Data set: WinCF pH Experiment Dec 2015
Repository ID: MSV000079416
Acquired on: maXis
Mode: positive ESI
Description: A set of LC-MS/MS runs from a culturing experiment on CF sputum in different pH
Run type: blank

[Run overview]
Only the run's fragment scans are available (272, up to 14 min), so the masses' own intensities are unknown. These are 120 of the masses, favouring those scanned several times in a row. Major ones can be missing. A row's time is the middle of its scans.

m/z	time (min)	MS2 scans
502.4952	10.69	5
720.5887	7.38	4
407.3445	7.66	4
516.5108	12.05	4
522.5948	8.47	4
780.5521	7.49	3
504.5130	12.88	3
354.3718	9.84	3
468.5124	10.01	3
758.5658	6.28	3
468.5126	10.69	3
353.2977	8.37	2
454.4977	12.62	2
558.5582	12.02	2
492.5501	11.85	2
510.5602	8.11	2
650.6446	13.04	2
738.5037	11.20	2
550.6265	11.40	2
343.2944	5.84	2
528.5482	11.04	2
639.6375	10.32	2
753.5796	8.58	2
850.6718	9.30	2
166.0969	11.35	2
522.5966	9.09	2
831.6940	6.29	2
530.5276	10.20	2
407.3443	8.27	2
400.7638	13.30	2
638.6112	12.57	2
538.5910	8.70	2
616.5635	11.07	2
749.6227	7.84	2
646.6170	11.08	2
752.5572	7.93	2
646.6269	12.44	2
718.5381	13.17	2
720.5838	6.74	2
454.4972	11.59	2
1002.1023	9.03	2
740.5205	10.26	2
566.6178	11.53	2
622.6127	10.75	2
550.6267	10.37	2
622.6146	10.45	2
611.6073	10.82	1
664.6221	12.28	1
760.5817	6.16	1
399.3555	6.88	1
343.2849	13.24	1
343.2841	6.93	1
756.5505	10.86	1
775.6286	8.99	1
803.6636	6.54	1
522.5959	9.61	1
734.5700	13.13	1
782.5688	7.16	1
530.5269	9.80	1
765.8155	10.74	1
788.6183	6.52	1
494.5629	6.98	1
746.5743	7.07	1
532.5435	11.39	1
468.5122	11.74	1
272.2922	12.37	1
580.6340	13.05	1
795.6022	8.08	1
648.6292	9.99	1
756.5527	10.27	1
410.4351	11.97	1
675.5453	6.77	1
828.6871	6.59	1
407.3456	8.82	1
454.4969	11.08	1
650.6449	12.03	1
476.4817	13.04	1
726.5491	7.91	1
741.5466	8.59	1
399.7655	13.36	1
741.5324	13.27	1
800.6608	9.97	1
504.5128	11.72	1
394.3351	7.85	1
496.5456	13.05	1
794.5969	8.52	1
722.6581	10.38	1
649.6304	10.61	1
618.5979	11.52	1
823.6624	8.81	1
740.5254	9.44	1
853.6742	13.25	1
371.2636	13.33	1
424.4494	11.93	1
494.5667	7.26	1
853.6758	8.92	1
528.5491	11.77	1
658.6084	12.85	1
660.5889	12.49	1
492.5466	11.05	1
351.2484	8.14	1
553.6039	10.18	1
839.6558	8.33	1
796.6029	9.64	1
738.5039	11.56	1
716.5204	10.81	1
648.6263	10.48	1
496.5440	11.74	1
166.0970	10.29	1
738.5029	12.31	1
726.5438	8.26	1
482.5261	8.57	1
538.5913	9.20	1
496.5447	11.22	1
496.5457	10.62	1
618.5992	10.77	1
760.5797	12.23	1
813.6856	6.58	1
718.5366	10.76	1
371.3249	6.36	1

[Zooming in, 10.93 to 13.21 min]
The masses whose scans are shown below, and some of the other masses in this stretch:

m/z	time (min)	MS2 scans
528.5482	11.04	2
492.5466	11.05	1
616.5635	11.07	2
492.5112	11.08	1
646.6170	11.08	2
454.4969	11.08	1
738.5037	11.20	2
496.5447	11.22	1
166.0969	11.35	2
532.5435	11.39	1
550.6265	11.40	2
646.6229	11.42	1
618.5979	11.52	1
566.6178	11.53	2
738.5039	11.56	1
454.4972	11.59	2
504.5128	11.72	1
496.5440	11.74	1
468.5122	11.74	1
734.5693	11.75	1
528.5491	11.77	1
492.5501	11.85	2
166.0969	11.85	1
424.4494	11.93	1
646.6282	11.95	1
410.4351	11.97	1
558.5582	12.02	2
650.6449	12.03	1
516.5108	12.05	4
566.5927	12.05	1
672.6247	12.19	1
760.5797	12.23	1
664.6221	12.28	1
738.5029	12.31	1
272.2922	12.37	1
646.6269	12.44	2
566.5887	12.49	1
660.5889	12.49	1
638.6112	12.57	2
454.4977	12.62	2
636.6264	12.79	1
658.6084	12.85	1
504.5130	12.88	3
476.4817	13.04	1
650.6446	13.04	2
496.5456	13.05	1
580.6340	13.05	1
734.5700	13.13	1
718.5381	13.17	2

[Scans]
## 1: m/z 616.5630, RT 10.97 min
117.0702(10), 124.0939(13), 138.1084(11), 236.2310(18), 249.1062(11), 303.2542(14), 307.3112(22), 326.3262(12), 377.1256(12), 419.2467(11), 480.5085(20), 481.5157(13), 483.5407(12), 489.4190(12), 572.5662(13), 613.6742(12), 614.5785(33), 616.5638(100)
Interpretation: Low-mass fragments fit 117.0702 C9H9+.

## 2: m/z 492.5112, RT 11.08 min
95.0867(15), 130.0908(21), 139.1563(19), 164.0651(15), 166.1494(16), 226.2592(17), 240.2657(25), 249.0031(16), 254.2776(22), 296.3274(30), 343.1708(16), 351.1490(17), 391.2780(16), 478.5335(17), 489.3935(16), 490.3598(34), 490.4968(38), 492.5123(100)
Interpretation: Best ion formula, uncertain: C33H66NO+. Much of the strong signal is not assigned to this ion.

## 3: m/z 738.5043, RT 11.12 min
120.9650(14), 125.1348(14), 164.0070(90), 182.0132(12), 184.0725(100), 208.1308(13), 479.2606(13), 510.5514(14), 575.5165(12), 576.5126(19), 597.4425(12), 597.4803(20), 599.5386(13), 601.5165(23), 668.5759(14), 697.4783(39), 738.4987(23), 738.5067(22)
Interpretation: Precursor ion composition C41H73NO8P+; no structure assigned.
Annotated peaks: 182.0132: C8H7O3P+•; 599.5386: C40H71O3+; 601.5165: C39H69O4+; 697.4783: C39H70O8P+ (C2H3N lost); 738.4987: precursor; 738.5067: precursor

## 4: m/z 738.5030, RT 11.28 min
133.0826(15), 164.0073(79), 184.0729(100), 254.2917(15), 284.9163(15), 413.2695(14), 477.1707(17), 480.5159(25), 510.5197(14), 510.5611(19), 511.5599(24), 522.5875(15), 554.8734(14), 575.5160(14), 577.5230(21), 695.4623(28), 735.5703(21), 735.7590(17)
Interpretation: The ion is best explained as C41H73NO8P+.
Annotated peaks: 413.2695: C26H37O4+; 510.5197: C33H68NO2+; 577.5230: C40H67NO+•; 695.4623: C39H68O8P+ (C2H5N lost)

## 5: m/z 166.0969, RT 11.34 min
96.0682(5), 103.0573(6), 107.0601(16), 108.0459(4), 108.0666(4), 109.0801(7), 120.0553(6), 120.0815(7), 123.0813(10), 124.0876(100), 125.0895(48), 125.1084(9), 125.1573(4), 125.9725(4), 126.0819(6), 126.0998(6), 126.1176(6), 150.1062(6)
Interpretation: Best ion formula, uncertain: C8H12N3O+.

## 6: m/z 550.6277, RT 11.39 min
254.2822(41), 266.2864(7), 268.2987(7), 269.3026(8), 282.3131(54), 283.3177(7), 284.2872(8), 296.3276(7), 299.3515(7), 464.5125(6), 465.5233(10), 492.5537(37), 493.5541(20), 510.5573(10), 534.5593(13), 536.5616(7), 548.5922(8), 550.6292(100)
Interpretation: Best ion formula, uncertain: C38H80N+. (p = 0.66).
Annotated peaks: 254.2822: C17H36N+; 268.2987: C18H38N+; 282.3131: C19H40N+; 550.6292: precursor

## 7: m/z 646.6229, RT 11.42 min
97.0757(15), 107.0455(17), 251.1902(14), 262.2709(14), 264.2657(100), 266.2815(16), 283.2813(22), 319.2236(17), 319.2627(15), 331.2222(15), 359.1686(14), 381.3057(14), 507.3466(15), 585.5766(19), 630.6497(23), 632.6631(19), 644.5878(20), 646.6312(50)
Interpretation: Low-mass fragments fit 97.0757 C5H9N2+.

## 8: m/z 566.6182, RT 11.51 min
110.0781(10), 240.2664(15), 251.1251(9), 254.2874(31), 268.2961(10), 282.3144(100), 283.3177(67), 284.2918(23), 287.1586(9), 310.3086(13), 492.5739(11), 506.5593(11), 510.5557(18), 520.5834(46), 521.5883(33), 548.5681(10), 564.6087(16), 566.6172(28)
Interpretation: Best ion formula, uncertain: C38H80NO+.

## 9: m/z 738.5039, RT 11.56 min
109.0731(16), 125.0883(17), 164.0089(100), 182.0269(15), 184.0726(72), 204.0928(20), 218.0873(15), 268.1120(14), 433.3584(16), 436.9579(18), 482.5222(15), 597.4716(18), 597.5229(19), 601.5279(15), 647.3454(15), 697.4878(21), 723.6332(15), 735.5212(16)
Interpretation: Best ion formula, uncertain: C41H73NO8P+.

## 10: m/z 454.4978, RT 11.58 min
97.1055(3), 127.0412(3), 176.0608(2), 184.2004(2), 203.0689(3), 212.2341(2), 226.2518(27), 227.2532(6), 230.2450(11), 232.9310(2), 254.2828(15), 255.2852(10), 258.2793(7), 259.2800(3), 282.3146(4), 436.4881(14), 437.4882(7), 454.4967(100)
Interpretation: Best ion formula, uncertain: C30H64NO+. This scan alone may not settle the call. (p = 0.74).
Annotated peaks: 226.2518: C15H32N+; 254.2828: C17H36N+; 258.2793: C16H36NO+; 282.3146: C19H40N+; 436.4881: C30H62N+ (H2O lost); 454.4967: precursor

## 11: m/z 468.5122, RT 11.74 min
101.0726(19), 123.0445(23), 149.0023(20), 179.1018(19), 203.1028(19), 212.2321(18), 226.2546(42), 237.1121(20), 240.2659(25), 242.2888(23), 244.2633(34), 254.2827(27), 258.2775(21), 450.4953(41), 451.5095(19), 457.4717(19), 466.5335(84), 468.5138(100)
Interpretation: Low-mass fragments fit 123.0445 C7H7O2+.

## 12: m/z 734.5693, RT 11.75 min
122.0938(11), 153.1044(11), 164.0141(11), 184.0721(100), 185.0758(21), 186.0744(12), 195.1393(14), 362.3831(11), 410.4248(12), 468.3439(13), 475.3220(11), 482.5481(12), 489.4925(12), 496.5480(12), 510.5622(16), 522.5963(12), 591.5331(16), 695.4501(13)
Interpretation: PC 32:0, C40H80NO8P, [M+H]+; phosphatidylcholine by its class-specific fragments. Only the total of carbons and double bonds is known.
Annotated peaks: 468.3439: C23H51NO6P+; 510.5622: C34H72NO+; 522.5963: C36H76N+; 591.5331: C38H71O4+

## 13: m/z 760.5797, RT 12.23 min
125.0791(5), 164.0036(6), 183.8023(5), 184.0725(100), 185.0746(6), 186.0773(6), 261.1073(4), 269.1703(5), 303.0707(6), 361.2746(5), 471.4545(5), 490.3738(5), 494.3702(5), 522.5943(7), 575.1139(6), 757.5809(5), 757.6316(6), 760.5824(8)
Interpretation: PC 34:1, C42H82NO8P, [M+H]+; phosphatidylcholine by its class-specific fragments. Only the total of carbons and double bonds is known.
Annotated peaks: 261.1073: C8H22O7P+; 471.4545: C33H59O+; 522.5943: C36H76N+; 760.5824: precursor

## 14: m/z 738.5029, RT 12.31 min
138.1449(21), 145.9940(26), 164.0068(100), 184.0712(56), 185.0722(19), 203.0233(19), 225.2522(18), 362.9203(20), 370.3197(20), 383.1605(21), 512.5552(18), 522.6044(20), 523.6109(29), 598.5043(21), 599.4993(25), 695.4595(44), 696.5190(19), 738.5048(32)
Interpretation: The ion is best explained as C41H73NO8P+.
Annotated peaks: 599.4993: C39H67O4+; 695.4595: C39H68O8P+ (C2H5N lost); 738.5048: precursor

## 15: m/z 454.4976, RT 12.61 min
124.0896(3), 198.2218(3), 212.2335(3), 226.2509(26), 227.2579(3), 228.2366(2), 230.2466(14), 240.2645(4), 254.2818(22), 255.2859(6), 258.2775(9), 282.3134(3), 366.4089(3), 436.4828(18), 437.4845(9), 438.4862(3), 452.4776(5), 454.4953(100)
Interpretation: C30H64NO+; most likely C30H63NO as [M+H]+. No structure assigned. (p = 0.91). Class: Organonitrogen compounds.
Candidates for C30H63NO [M+H]+, with the chance of each: N-tetradecylhexadecan-1-amine oxide, CCCCCCCCCCCCCCCC[NH+]([O-])CCCCCCCCCCCCCC 0.27; CCCCCCCCCCCCCCCCCC[NH+]([O-])CCCCCCCCCCCC (in silico) 0.03; other 0.70
Annotated peaks: 198.2218: C13H28N+; 226.2509: C15H32N+; 230.2466: C14H32NO+; 254.2818: C17H36N+; 258.2775: C16H36NO+; 282.3134: C19H40N+; 366.4089: C25H52N+ (C5H12O lost); 436.4828: C30H62N+ (H2O lost); 454.4953: precursor

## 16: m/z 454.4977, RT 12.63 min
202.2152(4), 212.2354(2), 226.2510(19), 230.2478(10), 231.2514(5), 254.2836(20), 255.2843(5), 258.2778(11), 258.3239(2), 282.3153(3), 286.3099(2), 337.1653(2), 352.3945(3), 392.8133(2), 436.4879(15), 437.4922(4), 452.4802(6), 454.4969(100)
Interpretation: C30H64NO+; most likely C30H63NO as [M+H]+. No structure assigned. (p = 0.90). Class: Organonitrogen compounds.
Candidates for C30H63NO [M+H]+, with the chance of each: N-tetradecylhexadecan-1-amine oxide, CCCCCCCCCCCCCCCC[NH+]([O-])CCCCCCCCCCCCCC 0.27; CCCCCCCCCCCCCCCCCC[NH+]([O-])CCCCCCCCCCCC (in silico) 0.03; other 0.70
Annotated peaks: 202.2152: C12H28NO+; 212.2354: C14H30N+; 226.2510: C15H32N+; 230.2478: C14H32NO+; 254.2836: C17H36N+; 258.2778: C16H36NO+; 282.3153: C19H40N+; 286.3099: C18H40NO+; 352.3945: C24H50N+; 436.4879: C30H62N+ (H2O lost); 454.4969: precursor

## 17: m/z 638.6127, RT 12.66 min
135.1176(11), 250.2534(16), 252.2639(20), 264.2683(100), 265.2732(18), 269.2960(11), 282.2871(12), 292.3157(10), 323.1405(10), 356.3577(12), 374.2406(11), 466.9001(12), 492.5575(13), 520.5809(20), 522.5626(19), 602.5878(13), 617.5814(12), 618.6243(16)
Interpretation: Losses from the precursor: C6H10O4 to 492.5575.

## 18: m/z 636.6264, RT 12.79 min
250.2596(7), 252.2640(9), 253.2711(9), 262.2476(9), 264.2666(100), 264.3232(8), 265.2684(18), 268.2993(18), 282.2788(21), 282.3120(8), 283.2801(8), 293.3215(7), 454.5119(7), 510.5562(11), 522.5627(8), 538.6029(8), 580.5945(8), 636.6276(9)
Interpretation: Fragments are those of a ceramide. Mass fits Cer 18:1;O2/23:0, C41H81NO3, as [M+H]+. Double-bond positions are not determined.
Annotated peaks: 264.2666: C18H34N+; 268.2993: C18H38N+; 282.2788: C18H36NO+; 510.5562: C34H72NO+; 636.6276: precursor

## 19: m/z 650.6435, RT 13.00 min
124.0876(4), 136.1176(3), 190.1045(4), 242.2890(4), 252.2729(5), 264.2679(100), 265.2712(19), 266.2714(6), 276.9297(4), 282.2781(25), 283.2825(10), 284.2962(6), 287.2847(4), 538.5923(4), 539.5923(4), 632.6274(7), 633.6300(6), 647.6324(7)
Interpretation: The fragments point to ceramide: Cer 18:1;O2/24:0, C42H83NO3, [M+H]+. Double-bond positions are not determined.
Annotated peaks: 264.2679: C18H34N+; 282.2781: C18H36NO+; 632.6274: C42H82NO2+ (H2O lost)

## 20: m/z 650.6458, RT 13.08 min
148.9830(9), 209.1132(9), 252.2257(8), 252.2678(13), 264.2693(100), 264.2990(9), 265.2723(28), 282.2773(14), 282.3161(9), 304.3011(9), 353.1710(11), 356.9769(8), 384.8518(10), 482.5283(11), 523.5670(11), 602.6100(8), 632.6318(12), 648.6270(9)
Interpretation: C42H84NO3+; most likely C42H83NO3 as [M+H]+. No structure assigned. This scan alone may not settle the call. (p = 0.81).
Annotated peaks: 252.2678: C17H34N+; 264.2693: C18H34N+; 282.2773: C18H36NO+; 282.3161: C19H40N+; 482.5283: C32H68NO+; 632.6318: C42H82NO2+ (H2O lost)

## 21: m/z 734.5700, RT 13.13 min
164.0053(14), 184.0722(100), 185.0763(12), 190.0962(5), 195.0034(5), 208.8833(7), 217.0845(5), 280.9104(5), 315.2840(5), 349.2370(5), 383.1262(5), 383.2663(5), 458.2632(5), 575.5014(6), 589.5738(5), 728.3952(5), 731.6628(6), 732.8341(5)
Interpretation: Best ion formula, uncertain: C40H81NO8P+. (p = 0.72). Class: Glycerophospholipids.
Annotated peaks: 195.0034: C5H8O6P+; 217.0845: C13H13O3+; 349.2370: C21H33O4+; 575.5014: C37H67O4+

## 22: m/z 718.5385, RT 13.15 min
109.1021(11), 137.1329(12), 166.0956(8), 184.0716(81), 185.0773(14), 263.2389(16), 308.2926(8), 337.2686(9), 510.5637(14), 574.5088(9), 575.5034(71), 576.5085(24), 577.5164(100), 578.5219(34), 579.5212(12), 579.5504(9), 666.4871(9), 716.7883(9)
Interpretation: The ion is C39H77NO8P+. (p = 0.99). Class: Glycerophospholipids.
Annotated peaks: 137.1329: C10H17+; 308.2926: C20H38NO+; 575.5034: C37H67O4+; 577.5164: C37H69O4+; 666.4871: C38H69NO6P+

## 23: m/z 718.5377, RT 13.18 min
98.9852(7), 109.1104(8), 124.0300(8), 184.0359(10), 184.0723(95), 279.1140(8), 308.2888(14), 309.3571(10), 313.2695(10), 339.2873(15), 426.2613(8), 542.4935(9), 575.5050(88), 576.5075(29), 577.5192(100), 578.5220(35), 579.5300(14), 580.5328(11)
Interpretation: The ion is C39H77NO8P+. (p = 0.99).
Annotated peaks: 184.0359: C4H11NO5P+; 339.2873: C21H39O3+; 426.2613: C19H41NO7P+; 542.4935: C36H64NO2+; 575.5050: C37H67O4+; 577.5192: C37H69O4+; 579.5300: C37H71O4+

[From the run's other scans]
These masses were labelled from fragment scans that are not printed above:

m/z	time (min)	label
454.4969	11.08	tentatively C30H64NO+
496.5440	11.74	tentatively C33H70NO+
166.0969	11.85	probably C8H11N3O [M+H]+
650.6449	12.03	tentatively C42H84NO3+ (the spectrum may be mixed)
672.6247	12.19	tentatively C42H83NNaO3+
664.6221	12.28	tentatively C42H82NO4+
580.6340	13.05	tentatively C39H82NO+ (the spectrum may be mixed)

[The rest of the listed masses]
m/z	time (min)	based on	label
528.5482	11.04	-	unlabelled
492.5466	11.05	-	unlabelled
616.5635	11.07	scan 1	unlabelled
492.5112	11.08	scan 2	tentatively C33H66NO+ (the spectrum may be mixed)
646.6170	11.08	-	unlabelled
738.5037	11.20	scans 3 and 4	C41H73NO8P+
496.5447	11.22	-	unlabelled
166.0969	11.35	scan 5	tentatively C8H12N3O+
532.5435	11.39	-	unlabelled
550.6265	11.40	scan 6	tentatively C38H80N+
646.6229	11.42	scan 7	unlabelled
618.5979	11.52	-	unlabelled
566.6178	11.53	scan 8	tentatively C38H80NO+
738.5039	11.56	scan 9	tentatively C41H73NO8P+
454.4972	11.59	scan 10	tentatively C30H64NO+
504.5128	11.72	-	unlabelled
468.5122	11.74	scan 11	unlabelled
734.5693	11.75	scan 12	PC 32:0, C40H80NO8P [M+H]+
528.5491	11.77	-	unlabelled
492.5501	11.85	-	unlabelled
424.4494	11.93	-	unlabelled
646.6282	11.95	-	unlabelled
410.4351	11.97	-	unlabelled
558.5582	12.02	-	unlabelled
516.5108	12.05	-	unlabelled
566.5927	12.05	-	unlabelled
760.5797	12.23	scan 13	PC 34:1, C42H82NO8P [M+H]+
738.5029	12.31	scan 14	C41H73NO8P+
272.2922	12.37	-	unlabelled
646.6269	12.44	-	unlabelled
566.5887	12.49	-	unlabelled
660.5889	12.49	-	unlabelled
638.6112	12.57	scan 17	unlabelled
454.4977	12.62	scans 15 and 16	probably C30H63NO [M+H]+
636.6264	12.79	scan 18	Cer 18:1;O2/23:0, C41H81NO3 [M+H]+
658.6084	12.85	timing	probably [M+Na]+ of the molecule that gives 636.6264 (Cer 18:1;O2/23:0)
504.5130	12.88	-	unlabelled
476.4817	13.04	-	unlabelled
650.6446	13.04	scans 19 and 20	Cer 18:1;O2/24:0, C42H83NO3 [M+H]+
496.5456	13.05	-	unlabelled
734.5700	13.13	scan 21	tentatively C40H81NO8P+
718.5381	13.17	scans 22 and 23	C39H77NO8P+

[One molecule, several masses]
- At 12.79 min, 2 masses probably come from one molecule, Cer 18:1;O2/23:0 (C41H81NO3): 636.6264 [M+H]+ and 658.6084 [M+Na]+.